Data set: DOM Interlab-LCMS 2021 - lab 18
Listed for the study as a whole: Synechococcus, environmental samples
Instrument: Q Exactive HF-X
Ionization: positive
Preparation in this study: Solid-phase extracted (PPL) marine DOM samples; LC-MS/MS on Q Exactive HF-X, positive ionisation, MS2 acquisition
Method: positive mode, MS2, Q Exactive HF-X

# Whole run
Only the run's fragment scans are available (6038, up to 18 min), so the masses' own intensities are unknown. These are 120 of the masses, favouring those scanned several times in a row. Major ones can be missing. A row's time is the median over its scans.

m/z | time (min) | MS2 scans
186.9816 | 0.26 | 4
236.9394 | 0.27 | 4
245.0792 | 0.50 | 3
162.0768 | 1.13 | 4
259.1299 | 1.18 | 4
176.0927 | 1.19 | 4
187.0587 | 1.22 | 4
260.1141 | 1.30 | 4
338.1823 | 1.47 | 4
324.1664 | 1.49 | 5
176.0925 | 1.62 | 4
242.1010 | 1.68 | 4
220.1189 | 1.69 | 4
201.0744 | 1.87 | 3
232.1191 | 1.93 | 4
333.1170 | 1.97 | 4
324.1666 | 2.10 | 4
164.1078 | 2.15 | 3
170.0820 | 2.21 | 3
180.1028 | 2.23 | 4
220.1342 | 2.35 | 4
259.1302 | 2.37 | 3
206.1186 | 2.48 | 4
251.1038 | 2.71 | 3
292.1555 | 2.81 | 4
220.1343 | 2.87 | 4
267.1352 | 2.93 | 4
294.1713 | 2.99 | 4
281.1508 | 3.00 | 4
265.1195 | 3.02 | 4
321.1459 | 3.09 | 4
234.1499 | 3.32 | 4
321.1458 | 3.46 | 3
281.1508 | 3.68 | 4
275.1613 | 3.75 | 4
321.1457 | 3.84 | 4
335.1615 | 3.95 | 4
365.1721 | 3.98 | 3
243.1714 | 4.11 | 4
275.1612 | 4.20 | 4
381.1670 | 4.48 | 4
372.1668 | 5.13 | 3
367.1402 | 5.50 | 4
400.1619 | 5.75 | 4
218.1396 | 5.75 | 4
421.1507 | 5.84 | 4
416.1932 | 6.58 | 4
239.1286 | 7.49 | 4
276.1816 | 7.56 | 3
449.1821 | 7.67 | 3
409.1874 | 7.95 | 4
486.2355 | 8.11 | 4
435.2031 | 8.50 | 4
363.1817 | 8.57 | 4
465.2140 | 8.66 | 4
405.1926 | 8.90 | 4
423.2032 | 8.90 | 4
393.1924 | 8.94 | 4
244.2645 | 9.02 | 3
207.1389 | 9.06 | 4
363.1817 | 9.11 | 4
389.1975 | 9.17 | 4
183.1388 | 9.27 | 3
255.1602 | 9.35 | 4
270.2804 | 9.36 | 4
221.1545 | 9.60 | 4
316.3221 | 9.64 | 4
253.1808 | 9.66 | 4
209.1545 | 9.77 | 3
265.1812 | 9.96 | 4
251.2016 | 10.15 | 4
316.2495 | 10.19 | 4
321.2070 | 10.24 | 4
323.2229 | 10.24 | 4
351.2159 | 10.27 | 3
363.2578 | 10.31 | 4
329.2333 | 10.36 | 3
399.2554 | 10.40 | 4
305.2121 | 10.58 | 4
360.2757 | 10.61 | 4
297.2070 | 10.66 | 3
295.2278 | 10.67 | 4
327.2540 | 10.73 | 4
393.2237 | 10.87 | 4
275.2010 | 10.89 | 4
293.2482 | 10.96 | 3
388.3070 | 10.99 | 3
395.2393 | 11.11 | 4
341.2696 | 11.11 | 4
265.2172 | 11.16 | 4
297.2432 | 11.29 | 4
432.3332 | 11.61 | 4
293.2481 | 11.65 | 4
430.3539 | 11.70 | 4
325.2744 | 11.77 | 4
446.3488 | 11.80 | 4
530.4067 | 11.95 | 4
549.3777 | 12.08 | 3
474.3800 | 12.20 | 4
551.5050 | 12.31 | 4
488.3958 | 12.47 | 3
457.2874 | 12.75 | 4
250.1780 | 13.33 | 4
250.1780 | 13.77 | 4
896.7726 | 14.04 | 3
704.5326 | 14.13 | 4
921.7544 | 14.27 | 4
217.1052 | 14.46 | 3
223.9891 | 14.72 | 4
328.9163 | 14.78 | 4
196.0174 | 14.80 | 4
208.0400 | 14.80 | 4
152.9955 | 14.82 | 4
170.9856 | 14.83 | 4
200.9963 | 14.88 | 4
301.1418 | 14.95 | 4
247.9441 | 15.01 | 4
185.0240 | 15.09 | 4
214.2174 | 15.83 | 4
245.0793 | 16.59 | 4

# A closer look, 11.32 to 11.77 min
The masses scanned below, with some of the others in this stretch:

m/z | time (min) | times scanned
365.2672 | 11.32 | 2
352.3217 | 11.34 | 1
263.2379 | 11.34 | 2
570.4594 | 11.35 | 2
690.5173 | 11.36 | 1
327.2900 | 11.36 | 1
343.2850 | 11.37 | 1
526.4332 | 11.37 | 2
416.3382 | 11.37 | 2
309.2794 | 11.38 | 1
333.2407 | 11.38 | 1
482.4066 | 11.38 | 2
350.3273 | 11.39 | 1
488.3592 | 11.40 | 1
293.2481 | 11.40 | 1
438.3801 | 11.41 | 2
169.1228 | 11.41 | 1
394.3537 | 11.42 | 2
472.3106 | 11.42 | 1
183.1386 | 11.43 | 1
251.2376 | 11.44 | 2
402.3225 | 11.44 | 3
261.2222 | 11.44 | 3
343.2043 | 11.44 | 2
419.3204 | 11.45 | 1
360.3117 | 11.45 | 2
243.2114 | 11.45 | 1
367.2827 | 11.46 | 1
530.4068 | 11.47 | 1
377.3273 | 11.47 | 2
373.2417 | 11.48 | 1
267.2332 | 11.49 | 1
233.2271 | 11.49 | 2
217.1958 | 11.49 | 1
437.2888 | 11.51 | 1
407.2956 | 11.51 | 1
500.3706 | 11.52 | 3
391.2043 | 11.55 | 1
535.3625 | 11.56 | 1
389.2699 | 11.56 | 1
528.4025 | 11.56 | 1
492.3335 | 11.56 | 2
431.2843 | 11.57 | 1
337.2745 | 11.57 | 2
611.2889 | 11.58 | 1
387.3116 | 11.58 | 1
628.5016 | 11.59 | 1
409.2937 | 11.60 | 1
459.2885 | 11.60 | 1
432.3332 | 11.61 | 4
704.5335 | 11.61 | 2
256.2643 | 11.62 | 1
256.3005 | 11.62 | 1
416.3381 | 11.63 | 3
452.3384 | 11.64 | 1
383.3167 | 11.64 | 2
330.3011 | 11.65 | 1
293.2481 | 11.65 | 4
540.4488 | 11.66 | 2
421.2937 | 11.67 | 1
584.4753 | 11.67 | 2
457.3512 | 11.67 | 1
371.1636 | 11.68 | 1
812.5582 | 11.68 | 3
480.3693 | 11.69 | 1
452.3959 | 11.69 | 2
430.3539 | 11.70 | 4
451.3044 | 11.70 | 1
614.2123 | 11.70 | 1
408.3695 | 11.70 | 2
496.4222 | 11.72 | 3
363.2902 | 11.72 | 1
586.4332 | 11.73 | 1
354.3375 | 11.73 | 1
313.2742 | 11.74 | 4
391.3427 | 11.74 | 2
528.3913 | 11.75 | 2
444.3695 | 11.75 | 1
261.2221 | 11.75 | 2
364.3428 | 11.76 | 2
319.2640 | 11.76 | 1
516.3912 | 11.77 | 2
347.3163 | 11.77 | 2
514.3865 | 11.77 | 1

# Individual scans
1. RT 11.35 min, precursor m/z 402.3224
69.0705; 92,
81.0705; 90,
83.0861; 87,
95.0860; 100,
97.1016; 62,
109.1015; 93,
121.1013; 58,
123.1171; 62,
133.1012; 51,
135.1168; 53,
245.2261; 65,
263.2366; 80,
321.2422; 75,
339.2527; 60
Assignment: C22H44NO5+; most likely C22H40O5 as [M+NH4]+. No structure assigned.
Fragment ions:
  69.0705: C5H9+
  81.0705: C6H9+
  83.0861: C6H11+
  95.0860: C7H11+
  97.1016: C7H13+
  109.1015: C8H13+
  121.1013: C9H13+
  123.1171: C9H15+
  133.1012: C10H13+
  135.1168: C10H15+
  321.2422: C20H33O3+
  339.2527: C20H35O4+

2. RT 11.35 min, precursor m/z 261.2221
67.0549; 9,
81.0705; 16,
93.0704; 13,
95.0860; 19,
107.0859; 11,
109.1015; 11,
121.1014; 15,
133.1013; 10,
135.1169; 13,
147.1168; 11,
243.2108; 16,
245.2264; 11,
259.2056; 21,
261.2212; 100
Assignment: The ion is C18H29O+. Likely class: Fatty Acyls.
Fragment ions:
  67.0549: C5H7+
  81.0705: C6H9+
  93.0704: C7H9+
  95.0860: C7H11+
  107.0859: C8H11+
  109.1015: C8H13+
  121.1014: C9H13+
  133.1013: C10H13+
  135.1169: C10H15+
  147.1168: C11H15+
  243.2108: C18H27+
  261.2212: precursor

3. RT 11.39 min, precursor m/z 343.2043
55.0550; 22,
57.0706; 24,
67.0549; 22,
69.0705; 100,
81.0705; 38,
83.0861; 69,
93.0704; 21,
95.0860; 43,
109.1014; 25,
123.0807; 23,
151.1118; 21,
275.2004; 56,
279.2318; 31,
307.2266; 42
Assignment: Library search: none. Candidate ion formulas, none certain: C18H32O4P+, score 0.19. Neutral losses: HCl to 307.2266. Fragments with one fitting formula: 109.1014 C8H13+, 95.0860 C7H11+, 93.0704 C7H9+, 83.0861 C6H11+, 81.0705 C6H9+, 69.0705 C5H9+, 67.0549 C5H7+, 57.0706 C4H9+, 55.0550 C4H7+.

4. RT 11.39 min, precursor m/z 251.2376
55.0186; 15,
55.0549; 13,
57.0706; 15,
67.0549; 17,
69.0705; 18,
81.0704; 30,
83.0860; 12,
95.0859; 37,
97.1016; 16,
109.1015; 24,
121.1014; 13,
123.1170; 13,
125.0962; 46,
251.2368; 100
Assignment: The ion is C17H31O+.
Fragment ions:
  55.0186: C3H3O+
  55.0549: C4H7+
  57.0706: C4H9+
  67.0549: C5H7+
  69.0705: C5H9+
  81.0704: C6H9+
  83.0860: C6H11+
  95.0859: C7H11+
  97.1016: C7H13+
  109.1015: C8H13+
  121.1014: C9H13+
  123.1170: C9H15+
  125.0962: C8H13O+
  251.2368: precursor

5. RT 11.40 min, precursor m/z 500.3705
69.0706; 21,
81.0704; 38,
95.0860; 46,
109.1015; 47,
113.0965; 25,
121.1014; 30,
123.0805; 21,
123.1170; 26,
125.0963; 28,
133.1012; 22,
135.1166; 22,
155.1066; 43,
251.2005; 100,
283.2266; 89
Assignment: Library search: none. Candidate ion formulas, none certain: C26H50N3O6+, score 0.27. Fragments with one fitting formula: 135.1166 C10H15+, 133.1012 C10H13+, 123.1170 C9H15+, 121.1014 C9H13+, 113.0965 C7H13O+, 109.1015 C8H13+, 95.0860 C7H11+, 81.0704 C6H9+, 69.0706 C5H9+.

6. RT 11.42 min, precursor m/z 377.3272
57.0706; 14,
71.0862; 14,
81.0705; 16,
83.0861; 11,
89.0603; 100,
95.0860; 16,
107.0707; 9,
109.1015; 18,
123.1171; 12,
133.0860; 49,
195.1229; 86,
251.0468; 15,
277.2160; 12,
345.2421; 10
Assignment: [M+H]+ of C21H44O5; a weak lead is 2-[2-[2-(2-tridecoxyethoxy)ethoxy]ethoxy]ethanol, CCCCCCCCCCCCCOCCOCCOCCOCCO or something close to it. Likely class: Organooxygen compounds.
Fragment ions:
  57.0706: C4H9+
  71.0862: C5H11+
  81.0705: C6H9+
  83.0861: C6H11+
  95.0860: C7H11+
  107.0707: C4H11O3+
  109.1015: C8H13+
  123.1171: C9H15+
  195.1229: C8H19O5+

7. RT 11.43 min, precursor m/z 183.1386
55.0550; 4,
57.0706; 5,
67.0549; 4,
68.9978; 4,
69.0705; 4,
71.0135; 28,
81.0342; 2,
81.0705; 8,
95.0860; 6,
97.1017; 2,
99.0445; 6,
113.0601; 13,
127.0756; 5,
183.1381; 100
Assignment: C11H19O2+; most likely C11H18O2 as [M+H]+. No structure assigned.
Fragment ions:
  55.0550: C4H7+
  57.0706: C4H9+
  67.0549: C5H7+
  68.9978: C3HO2+
  69.0705: C5H9+
  71.0135: C3H3O2+
  81.0342: C5H5O+
  81.0705: C6H9+
  95.0860: C7H11+
  97.1017: C7H13+
  99.0445: C5H7O2+
  113.0601: C6H9O2+
  127.0756: C7H11O2+
  183.1381: precursor
Possible structures for C11H18O2 [M+H]+ (probability):
  2-hexyl-2,3-dihydropyran-4-one, CCCCCCC1CC(=O)C=CO1: 0.18
  4-hexyl-3-hydroxycyclopent-2-en-1-one, CCCCCCC1CC(=O)C=C1O: 0.04
  3-methyl-2-pentyl-2,3-dihydropyran-4-one, CCCCCC1OC=CC(=O)C1C: 0.04
  2-methyl-2-pentyl-3H-pyran-4-one, CCCCCC1(C)CC(=O)C=CO1: 0.04
  other: 0.70

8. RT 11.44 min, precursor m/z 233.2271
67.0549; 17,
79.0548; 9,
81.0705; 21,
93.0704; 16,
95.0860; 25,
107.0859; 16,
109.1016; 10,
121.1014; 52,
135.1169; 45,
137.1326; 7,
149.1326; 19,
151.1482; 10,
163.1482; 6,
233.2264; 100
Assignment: The ion is C17H29+.
Fragment ions:
  67.0549: C5H7+
  79.0548: C6H7+
  81.0705: C6H9+
  93.0704: C7H9+
  95.0860: C7H11+
  107.0859: C8H11+
  109.1016: C8H13+
  121.1014: C9H13+
  135.1169: C10H15+
  137.1326: C10H17+
  149.1326: C11H17+
  151.1482: C11H19+
  163.1482: C12H19+
  233.2264: precursor
Possible structures for C17H30O [M+H-H2O]+ (probability):
  heptadeca-7,9,12-trien-6-ol, CCCCC=CCC=CC=CC(O)CCCCC: 0.11
  C=CCCCCCC(O)C=CC=CCCCCC (in silico): 0.04
  other: 0.85

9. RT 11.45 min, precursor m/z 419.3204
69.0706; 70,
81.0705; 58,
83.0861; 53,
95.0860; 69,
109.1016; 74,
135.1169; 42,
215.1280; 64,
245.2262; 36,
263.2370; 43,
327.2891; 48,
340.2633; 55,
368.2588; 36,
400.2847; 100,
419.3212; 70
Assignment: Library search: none. No formula scored well. Fragments with one fitting formula: 135.1169 C10H15+, 109.1016 C8H13+, 95.0860 C7H11+, 83.0861 C6H11+, 81.0705 C6H9+, 69.0706 C5H9+.

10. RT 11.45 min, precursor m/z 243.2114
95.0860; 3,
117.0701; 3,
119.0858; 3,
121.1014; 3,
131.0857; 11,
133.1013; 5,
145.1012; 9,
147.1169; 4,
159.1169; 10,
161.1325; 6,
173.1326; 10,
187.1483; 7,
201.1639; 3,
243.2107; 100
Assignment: The ion is C18H27+.
Fragment ions:
  95.0860: C7H11+
  117.0701: C9H9+
  119.0858: C9H11+
  121.1014: C9H13+
  131.0857: C10H11+
  133.1013: C10H13+
  145.1012: C11H13+
  147.1169: C11H15+
  159.1169: C12H15+
  161.1325: C12H17+
  173.1326: C13H17+
  187.1483: C14H19+
  201.1639: C15H21+
  243.2107: precursor
Possible structures for C18H28O [M+H-H2O]+ (probability):
  CCC=CCC=CCC=CC=CC(O)CC=CCC (in silico): 0.04
  CCC=CCC=CC=CC(O)CC=CCC=CCC (in silico): 0.03
  CCC=CCC=CCC=CCC=CC=CC(O)CC (in silico): 0.03
  other: 0.90

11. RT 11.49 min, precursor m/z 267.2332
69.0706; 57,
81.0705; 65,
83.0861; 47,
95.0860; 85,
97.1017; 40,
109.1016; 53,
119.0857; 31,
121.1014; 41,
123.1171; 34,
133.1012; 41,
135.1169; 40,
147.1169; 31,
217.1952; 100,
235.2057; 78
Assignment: The ion is C17H31O2+.
Fragment ions:
  69.0706: C5H9+
  81.0705: C6H9+
  83.0861: C6H11+
  95.0860: C7H11+
  97.1017: C7H13+
  109.1016: C8H13+
  119.0857: C9H11+
  121.1014: C9H13+
  123.1171: C9H15+
  133.1012: C10H13+
  135.1169: C10H15+
  217.1952: C16H25+
  235.2057: C16H27O+

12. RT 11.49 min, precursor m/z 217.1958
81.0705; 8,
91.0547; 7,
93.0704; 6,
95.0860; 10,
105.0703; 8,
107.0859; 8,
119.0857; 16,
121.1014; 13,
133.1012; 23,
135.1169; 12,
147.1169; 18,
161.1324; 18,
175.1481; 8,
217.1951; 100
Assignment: The ion is C16H25+. Possibly formed in the source.
Fragment ions:
  81.0705: C6H9+
  91.0547: C7H7+
  93.0704: C7H9+
  95.0860: C7H11+
  105.0703: C8H9+
  107.0859: C8H11+
  119.0857: C9H11+
  121.1014: C9H13+
  133.1012: C10H13+
  135.1169: C10H15+
  147.1169: C11H15+
  161.1324: C12H17+
  175.1481: C13H19+
  217.1951: precursor

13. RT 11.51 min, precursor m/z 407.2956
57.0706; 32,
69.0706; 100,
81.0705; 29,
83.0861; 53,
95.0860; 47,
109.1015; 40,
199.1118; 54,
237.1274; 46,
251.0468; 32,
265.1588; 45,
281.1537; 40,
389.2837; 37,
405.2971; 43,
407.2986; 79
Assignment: Tentative composition C28H39O2+.
Fragment ions:
  57.0706: C4H9+
  69.0706: C5H9+
  81.0705: C6H9+
  83.0861: C6H11+
  95.0860: C7H11+
  109.1015: C8H13+
  199.1118: C14H15O+
  237.1274: C17H17O+
  265.1588: C19H21O+
  281.1537: C19H21O2+
  389.2837: C28H37O+
  407.2986: precursor

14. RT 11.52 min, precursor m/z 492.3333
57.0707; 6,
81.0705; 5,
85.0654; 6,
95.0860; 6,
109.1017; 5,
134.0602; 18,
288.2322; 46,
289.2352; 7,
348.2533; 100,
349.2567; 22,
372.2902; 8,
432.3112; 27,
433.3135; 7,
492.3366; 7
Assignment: Tentative composition C28H46NO6+.
Fragment ions:
  57.0707: C4H9+
  81.0705: C6H9+
  85.0654: C5H9O+
  95.0860: C7H11+
  109.1017: C8H13+
  134.0602: C8H8NO+
  288.2322: C19H30NO+
  348.2533: C21H34NO3+
  372.2902: C24H38NO2+
  432.3112: C26H42NO4+
  492.3366: precursor

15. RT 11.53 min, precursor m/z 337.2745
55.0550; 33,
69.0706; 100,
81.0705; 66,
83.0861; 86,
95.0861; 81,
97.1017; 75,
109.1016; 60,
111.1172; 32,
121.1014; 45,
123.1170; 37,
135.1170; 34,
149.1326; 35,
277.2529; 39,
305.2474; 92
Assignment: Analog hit: FA 18:1;O methyl ester | [M+H-H2O]+ | delta +42.0106 | +C2H2O. Ion formula C21H37O3+. Likely change: an acetyl group added. Treat the relationship as a lead only.
Fragment ions:
  55.0550: C4H7+
  69.0706: C5H9+
  81.0705: C6H9+
  83.0861: C6H11+
  95.0861: C7H11+
  97.1017: C7H13+
  109.1016: C8H13+
  111.1172: C8H15+
  121.1014: C9H13+
  123.1170: C9H15+
  135.1170: C10H15+
  149.1326: C11H17+
  305.2474: C20H33O2+

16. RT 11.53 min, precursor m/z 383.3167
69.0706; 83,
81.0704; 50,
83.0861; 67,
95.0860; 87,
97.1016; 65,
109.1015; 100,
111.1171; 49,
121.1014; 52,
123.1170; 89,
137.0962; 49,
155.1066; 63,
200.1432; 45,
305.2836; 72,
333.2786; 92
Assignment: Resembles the [M+H-H2O]+ spectrum of FA 18:1;O methyl ester (m/z 295.2632); the precursor differs by +C4H8O2. That gives C23H43O4+. The scaffold is a hypothesis.
Fragment ions:
  69.0706: C5H9+
  81.0704: C6H9+
  83.0861: C6H11+
  95.0860: C7H11+
  97.1016: C7H13+
  109.1015: C8H13+
  111.1171: C8H15+
  121.1014: C9H13+
  123.1170: C9H15+
  137.0962: C9H13O+
  155.1066: C9H15O2+
  333.2786: C22H37O2+

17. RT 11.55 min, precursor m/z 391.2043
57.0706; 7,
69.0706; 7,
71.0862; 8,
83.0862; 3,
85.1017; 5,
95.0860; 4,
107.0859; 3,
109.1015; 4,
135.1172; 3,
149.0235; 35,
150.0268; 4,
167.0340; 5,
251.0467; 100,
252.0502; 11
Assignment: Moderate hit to Isodecyl diphenyl phosphate, C(CCCCCC(C)C)COP(=O)(Oc1ccccc1)Oc1ccccc1; C22H31O4P as [M+H]+. The formula is firmer than the structure.
Fragment ions:
  57.0706: C4H9+
  71.0862: C5H11+
  85.1017: C6H13+
  251.0467: C12H12O4P+

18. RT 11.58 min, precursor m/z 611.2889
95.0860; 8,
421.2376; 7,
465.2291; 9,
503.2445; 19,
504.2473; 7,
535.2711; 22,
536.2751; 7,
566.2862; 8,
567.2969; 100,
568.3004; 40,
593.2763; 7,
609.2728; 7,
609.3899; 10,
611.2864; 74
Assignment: C35H39N4O6+; most likely C35H38N4O6 as [M+H]+. No structure assigned.
Fragment ions:
  95.0860: C7H11+
  465.2291: C29H29N4O2+
  535.2711: C33H35N4O3+
  567.2969: C34H39N4O4+
  593.2763: C35H37N4O5+
  611.2864: precursor
Possible structures for C35H38N4O6 [M+H]+ (probability):
  CCC1c2cc3[nH]c4c(c3C)C(=O)C(C(=O)O)c4c3nc(cc4[nH]c(cc(n2)C1C)c(C(C)=O)c4C)C(C)C3CCC(=O)OC: 0.23
  other: 0.77

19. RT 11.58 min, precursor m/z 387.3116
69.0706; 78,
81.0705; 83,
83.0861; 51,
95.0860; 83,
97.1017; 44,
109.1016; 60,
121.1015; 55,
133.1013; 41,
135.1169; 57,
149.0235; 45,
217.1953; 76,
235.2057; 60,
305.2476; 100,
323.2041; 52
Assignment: C22H43O5+; most likely C22H42O5 as [M+H]+. No structure assigned. Likely class: Fatty Acyls.
Fragment ions:
  69.0706: C5H9+
  81.0705: C6H9+
  83.0861: C6H11+
  95.0860: C7H11+
  97.1017: C7H13+
  109.1016: C8H13+
  121.1015: C9H13+
  133.1013: C10H13+
  135.1169: C10H15+
  305.2476: C20H33O2+

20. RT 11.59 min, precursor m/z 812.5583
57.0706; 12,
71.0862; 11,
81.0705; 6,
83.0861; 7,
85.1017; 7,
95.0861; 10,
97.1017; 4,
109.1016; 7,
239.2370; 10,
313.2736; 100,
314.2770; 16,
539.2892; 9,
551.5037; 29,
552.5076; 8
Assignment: Lipid: SQDG 16:0_16:0 (C41H78O12S, [M+NH4]+). Branching and the place of the chain on the backbone are not determined.
Fragment ions:
  57.0706: C4H9+
  71.0862: C5H11+
  81.0705: C6H9+
  83.0861: C6H11+
  85.1017: C6H13+
  95.0861: C7H11+
  97.1017: C7H13+
  109.1016: C8H13+
  239.2370: C16H31O+
  313.2736: C19H37O3+
  539.2892: C25H47O10S+
  551.5037: C35H67O4+

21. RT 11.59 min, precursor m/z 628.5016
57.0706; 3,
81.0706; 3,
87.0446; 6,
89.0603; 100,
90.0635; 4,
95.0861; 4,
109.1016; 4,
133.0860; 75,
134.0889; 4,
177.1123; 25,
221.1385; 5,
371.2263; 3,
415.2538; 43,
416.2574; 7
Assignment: [M+NH4]+ of C32H66O10; a weak lead is CCCCCCCCCCCCCCOCCOCCOCCOCCOCCOCCOCCOCCOCCO or something close to it. Likely class: Organooxygen compounds.
Fragment ions:
  87.0446: C4H7O2+
  89.0603: C4H9O2+
  133.0860: C6H13O3+
  177.1123: C8H17O4+
  221.1385: C10H21O5+
  415.2538: C18H39O10+

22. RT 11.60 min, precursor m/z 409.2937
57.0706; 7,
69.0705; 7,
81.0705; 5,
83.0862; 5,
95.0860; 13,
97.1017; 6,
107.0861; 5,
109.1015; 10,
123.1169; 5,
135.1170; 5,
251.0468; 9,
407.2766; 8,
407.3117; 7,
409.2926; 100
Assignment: Elutes with scan 19, and the two masses fit one molecule, C22H42O5, as [M+H]+ there and [M+Na]+ here. From this scan alone: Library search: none. No formula scored well. Fragments with one fitting formula: 135.1170 C10H15+, 123.1169 C9H15+, 109.1015 C8H13+, 107.0861 C8H11+, 97.1017 C7H13+, 95.0860 C7H11+, 83.0862 C6H11+, 81.0705 C6H9+, 69.0705 C5H9+, 57.0706 C4H9+.

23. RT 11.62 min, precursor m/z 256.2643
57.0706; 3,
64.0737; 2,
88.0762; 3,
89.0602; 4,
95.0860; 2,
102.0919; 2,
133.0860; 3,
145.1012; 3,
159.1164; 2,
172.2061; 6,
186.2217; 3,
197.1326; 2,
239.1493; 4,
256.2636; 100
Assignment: C16H34NO+; most likely C16H33NO as [M+H]+. No structure assigned.
Fragment ions:
  57.0706: C4H9+
  88.0762: C4H10NO+
  95.0860: C7H11+
  102.0919: C5H12NO+
  172.2061: C11H26N+
  186.2217: C12H28N+
  256.2636: precursor

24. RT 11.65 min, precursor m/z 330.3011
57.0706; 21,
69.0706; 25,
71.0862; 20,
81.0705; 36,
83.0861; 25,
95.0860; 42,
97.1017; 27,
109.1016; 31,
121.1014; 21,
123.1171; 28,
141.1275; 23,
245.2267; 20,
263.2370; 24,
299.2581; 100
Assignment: C19H40NO3+; most likely C19H36O3 as [M+NH4]+. No structure assigned.
Fragment ions:
  57.0706: C4H9+
  69.0706: C5H9+
  71.0862: C5H11+
  81.0705: C6H9+
  83.0861: C6H11+
  95.0860: C7H11+
  97.1017: C7H13+
  109.1016: C8H13+
  121.1014: C9H13+
  123.1171: C9H15+
  141.1275: C9H17O+
  245.2267: C18H29+
  263.2370: C18H31O+
  299.2581: C18H35O3+

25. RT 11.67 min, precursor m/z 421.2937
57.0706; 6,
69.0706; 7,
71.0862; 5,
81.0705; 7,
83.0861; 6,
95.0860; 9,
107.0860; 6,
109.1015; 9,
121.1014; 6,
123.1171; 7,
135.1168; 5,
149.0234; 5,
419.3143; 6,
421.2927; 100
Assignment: C23H42NaO5+; most likely C23H42O5 as [M+Na]+. No structure assigned. Another ion of the same compound would help confirm this.
Fragment ions:
  57.0706: C4H9+
  69.0706: C5H9+
  71.0862: C5H11+
  81.0705: C6H9+
  83.0861: C6H11+
  95.0860: C7H11+
  107.0860: C8H11+
  109.1015: C8H13+
  121.1014: C9H13+
  123.1171: C9H15+
  135.1168: C10H15+
  421.2927: precursor

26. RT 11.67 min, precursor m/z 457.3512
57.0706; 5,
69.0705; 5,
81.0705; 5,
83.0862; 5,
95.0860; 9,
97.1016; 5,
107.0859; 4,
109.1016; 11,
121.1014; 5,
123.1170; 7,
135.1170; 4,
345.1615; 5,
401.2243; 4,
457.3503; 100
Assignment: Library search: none. Candidate ion formulas, none certain: C26H49O6+, score 0.31. Fragments with one fitting formula: 135.1170 C10H15+, 123.1170 C9H15+, 121.1014 C9H13+, 109.1016 C8H13+, 107.0859 C8H11+, 97.1016 C7H13+, 95.0860 C7H11+, 83.0862 C6H11+, 81.0705 C6H9+, 69.0705 C5H9+, 57.0706 C4H9+.

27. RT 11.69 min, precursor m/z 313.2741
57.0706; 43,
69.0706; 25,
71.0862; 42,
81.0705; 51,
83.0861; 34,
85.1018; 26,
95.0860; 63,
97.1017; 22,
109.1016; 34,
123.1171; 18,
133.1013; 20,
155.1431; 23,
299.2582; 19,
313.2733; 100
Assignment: The ion is C19H37O3+.
Fragment ions:
  57.0706: C4H9+
  69.0706: C5H9+
  71.0862: C5H11+
  81.0705: C6H9+
  83.0861: C6H11+
  85.1018: C6H13+
  95.0860: C7H11+
  97.1017: C7H13+
  109.1016: C8H13+
  123.1171: C9H15+
  133.1013: C10H13+
  155.1431: C10H19O+
  299.2582: C18H35O3+
  313.2733: precursor

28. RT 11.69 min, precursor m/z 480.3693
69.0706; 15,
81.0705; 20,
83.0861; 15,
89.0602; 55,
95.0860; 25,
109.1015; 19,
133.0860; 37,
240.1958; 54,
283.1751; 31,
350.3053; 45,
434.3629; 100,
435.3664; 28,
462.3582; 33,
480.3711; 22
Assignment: The ion is C28H50NO5+.
Fragment ions:
  69.0706: C5H9+
  81.0705: C6H9+
  83.0861: C6H11+
  95.0860: C7H11+
  109.1015: C8H13+
  240.1958: C14H26NO2+
  350.3053: C22H40NO2+
  434.3629: C27H48NO3+
  462.3582: C28H48NO4+
  480.3711: precursor

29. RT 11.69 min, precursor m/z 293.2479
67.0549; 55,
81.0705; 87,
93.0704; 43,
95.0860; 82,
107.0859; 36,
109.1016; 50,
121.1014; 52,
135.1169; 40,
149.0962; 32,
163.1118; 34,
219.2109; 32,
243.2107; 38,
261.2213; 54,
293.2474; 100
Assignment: The ion is C19H33O2+. Likely class: Fatty Acyls.
Fragment ions:
  67.0549: C5H7+
  81.0705: C6H9+
  93.0704: C7H9+
  95.0860: C7H11+
  107.0859: C8H11+
  109.1016: C8H13+
  121.1014: C9H13+
  135.1169: C10H15+
  149.0962: C10H13O+
  163.1118: C11H15O+
  219.2109: C16H27+
  243.2107: C18H27+
  261.2213: C18H29O+
  293.2474: precursor

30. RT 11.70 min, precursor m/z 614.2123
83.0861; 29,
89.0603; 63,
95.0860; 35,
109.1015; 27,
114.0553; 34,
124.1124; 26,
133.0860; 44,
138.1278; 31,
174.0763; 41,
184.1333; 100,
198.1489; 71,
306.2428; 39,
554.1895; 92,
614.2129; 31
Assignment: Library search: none. Candidate ion formulas, none certain: C27H36NO15+, score 0.65; C31H33N3NaO9+, score 0.18. Under C27H36NO15+: fragment formulas: 554.1895 C25H32NO13+, 306.2428 C19H32NO2+, 198.1489 C11H20NO2+, 184.1333 C10H18NO2+, 174.0763 C7H12NO4+, 138.1278 C9H16N+, 133.0860 C6H13O3+, 124.1124 C8H14N+, 114.0553 C5H8NO2+, 109.1015 C8H13+, 95.0860 C7H11+, 89.0603 C4H9O2+, 83.0861 C6H11+. Neutral losses: C2H4O2 to 554.1895.

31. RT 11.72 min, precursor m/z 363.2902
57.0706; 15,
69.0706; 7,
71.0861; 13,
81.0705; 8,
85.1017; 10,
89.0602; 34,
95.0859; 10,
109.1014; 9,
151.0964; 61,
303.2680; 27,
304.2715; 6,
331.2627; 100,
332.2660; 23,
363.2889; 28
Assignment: The ion is C23H39O3+.
Fragment ions:
  57.0706: C4H9+
  69.0706: C5H9+
  71.0861: C5H11+
  81.0705: C6H9+
  85.1017: C6H13+
  95.0859: C7H11+
  109.1014: C8H13+
  303.2680: C21H35O+
  331.2627: C22H35O2+
  363.2889: precursor

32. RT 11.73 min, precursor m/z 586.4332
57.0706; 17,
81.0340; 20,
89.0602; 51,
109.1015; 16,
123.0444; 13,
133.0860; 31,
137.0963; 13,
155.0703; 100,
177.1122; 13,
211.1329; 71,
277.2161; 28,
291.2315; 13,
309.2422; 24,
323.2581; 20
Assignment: C32H60NO8+; most likely C32H56O8 as [M+NH4]+. No structure assigned.
Fragment ions:
  57.0706: C4H9+
  81.0340: C5H5O+
  109.1015: C8H13+
  123.0444: C7H7O2+
  137.0963: C9H13O+
  155.0703: C8H11O3+
  211.1329: C12H19O3+
  277.2161: C18H29O2+
  291.2315: C19H31O2+
  309.2422: C19H33O3+
  323.2581: C20H35O3+

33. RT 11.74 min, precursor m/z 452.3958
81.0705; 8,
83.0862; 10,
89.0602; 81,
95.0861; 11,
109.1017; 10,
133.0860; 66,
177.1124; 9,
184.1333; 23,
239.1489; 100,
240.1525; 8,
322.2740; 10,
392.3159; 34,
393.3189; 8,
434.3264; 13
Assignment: The ion is C24H54NO6+.
Fragment ions:
  81.0705: C6H9+
  83.0862: C6H11+
  95.0861: C7H11+
  109.1017: C8H13+
  184.1333: C10H18NO2+
  239.1489: C10H23O6+

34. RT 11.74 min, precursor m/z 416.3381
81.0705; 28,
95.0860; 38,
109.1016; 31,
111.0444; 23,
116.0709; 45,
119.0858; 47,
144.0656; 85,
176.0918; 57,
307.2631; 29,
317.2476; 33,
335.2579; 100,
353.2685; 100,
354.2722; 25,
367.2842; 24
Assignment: Elutes with scan 25, and together they fit one molecule, C23H42O5, as [M+Na]+ there and [M+NH4]+ here. The ion is then C23H46NO5+.
Fragment ions:
  81.0705: C6H9+
  95.0860: C7H11+
  109.1016: C8H13+
  111.0444: C6H7O2+
  119.0858: C9H11+
  176.0918: C7H14NO4+
  307.2631: C20H35O2+
  317.2476: C21H33O2+
  335.2579: C21H35O3+
  353.2685: C21H37O4+
  367.2842: C22H39O4+

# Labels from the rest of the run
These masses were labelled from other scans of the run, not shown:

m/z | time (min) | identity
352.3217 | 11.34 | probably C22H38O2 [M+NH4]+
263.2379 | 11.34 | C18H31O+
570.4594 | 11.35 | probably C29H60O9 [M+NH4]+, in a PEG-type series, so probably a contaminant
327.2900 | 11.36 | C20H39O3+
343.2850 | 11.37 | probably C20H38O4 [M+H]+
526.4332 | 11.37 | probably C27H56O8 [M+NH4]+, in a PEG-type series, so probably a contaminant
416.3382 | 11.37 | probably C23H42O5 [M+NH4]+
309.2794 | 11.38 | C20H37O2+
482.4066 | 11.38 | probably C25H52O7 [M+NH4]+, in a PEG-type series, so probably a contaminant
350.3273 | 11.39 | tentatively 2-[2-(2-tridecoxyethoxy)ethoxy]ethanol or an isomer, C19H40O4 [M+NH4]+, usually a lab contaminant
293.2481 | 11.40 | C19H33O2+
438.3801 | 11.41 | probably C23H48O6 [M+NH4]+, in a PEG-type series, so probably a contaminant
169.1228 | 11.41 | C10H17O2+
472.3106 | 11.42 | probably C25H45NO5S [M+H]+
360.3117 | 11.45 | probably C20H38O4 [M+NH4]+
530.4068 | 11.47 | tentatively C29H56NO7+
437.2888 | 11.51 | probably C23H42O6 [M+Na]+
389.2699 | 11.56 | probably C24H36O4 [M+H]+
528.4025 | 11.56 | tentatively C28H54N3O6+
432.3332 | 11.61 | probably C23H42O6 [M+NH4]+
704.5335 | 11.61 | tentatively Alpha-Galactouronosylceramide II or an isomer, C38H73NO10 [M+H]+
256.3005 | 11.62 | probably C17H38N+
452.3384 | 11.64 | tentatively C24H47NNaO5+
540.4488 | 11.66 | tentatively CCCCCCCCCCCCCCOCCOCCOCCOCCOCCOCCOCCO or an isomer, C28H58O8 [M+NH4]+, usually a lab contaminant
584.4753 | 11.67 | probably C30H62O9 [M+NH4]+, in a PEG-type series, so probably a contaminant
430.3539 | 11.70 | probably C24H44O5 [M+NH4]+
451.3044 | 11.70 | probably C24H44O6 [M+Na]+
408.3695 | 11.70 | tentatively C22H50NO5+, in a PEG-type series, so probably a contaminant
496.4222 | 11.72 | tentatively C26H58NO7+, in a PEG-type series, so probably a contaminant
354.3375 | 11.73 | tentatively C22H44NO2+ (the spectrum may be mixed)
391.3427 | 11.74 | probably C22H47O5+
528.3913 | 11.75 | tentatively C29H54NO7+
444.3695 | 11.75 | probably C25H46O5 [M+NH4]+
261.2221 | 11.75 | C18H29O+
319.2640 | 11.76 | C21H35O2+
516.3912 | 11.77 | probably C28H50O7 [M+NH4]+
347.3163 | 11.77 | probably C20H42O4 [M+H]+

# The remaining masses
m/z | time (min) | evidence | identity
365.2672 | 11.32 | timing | probably [M+Na]+ of the molecule that gives 343.2850 (C20H38O4)
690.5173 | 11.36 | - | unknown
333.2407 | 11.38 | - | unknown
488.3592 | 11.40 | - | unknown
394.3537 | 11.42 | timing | probably [M+NH4]+ of the molecule that gives 377.3273 (C21H44O5), usually a lab contaminant
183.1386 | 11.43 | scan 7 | probably C11H18O2 [M+H]+
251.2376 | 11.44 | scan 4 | C17H31O+
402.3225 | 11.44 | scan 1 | probably C22H40O5 [M+NH4]+
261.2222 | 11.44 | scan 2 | C18H29O+
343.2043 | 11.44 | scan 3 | unknown
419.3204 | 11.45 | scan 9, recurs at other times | unknown (perhaps background, or a peak's tail)
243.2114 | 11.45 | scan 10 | C18H27+
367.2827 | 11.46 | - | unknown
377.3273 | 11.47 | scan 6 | tentatively 2-[2-[2-(2-tridecoxyethoxy)ethoxy]ethoxy]ethanol or an isomer, C21H44O5 [M+H]+, usually a lab contaminant
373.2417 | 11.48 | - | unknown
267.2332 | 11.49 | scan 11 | C17H31O2+
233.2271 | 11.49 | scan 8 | C17H29+
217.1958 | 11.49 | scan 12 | C16H25+
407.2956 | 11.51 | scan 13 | tentatively C28H39O2+
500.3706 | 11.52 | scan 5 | unknown
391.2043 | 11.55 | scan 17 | tentatively Isodecyl diphenyl phosphate or an isomer, C22H31O4P [M+H]+, usually a lab contaminant
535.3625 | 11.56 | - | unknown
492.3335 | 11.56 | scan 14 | tentatively C28H46NO6+
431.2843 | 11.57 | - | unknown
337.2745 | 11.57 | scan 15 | C21H37O3+
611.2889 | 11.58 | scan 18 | probably C35H38N4O6 [M+H]+
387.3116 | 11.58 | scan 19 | probably C22H42O5 [M+H]+
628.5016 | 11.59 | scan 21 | tentatively CCCCCCCCCCCCCCOCCOCCOCCOCCOCCOCCOCCOCCOCCO or an isomer, C32H66O10 [M+NH4]+, usually a lab contaminant
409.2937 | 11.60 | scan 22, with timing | probably [M+Na]+ of the molecule that gives 387.3116 (C22H42O5)
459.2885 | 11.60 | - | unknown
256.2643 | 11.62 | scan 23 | probably C16H33NO [M+H]+
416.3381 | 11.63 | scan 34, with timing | probably [M+NH4]+ of the molecule that gives 421.2937 (C23H42O5)
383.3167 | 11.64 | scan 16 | C23H43O4+
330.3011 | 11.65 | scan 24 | probably C19H36O3 [M+NH4]+
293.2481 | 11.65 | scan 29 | C19H33O2+
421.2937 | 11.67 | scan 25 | probably C23H42O5 [M+Na]+
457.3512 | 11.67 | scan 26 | unknown
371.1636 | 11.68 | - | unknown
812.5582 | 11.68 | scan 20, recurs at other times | SQDG 16:0_16:0, C41H78O12S [M+NH4]+ (perhaps background, or a peak's tail)
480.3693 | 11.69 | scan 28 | C28H50NO5+
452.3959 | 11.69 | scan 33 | C24H54NO6+, in a PEG-type series, so probably a contaminant
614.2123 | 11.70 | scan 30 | unknown
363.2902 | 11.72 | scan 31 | C23H39O3+
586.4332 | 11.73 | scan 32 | probably C32H56O8 [M+NH4]+
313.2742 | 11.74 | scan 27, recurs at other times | C19H37O3+ (perhaps background, or a peak's tail)
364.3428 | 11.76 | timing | probably [M+NH4]+ of the molecule that gives 347.3163 (C20H42O4)
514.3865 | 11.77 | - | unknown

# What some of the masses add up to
- At 11.37 min, 2 masses probably come from one molecule, C20H38O4: 343.2850 [M+H]+ and 365.2672 [M+Na]+.
- At 11.47 min, 2 masses probably come from one molecule, tentatively 2-[2-[2-(2-tridecoxyethoxy)ethoxy]ethoxy]ethanol or an isomer (C21H44O5), usually a lab contaminant: 377.3273 [M+H]+ and 394.3537 [M+NH4]+.
- At 11.58 min, 2 masses probably come from one molecule, C22H42O5: 387.3116 [M+H]+ and 409.2937 [M+Na]+.
- At 11.67 min, 2 masses probably come from one molecule, C23H42O5: 421.2937 [M+Na]+ and 416.3381 [M+NH4]+.
- At 11.77 min, 2 masses probably come from one molecule, C20H42O4: 347.3163 [M+H]+ and 364.3428 [M+NH4]+.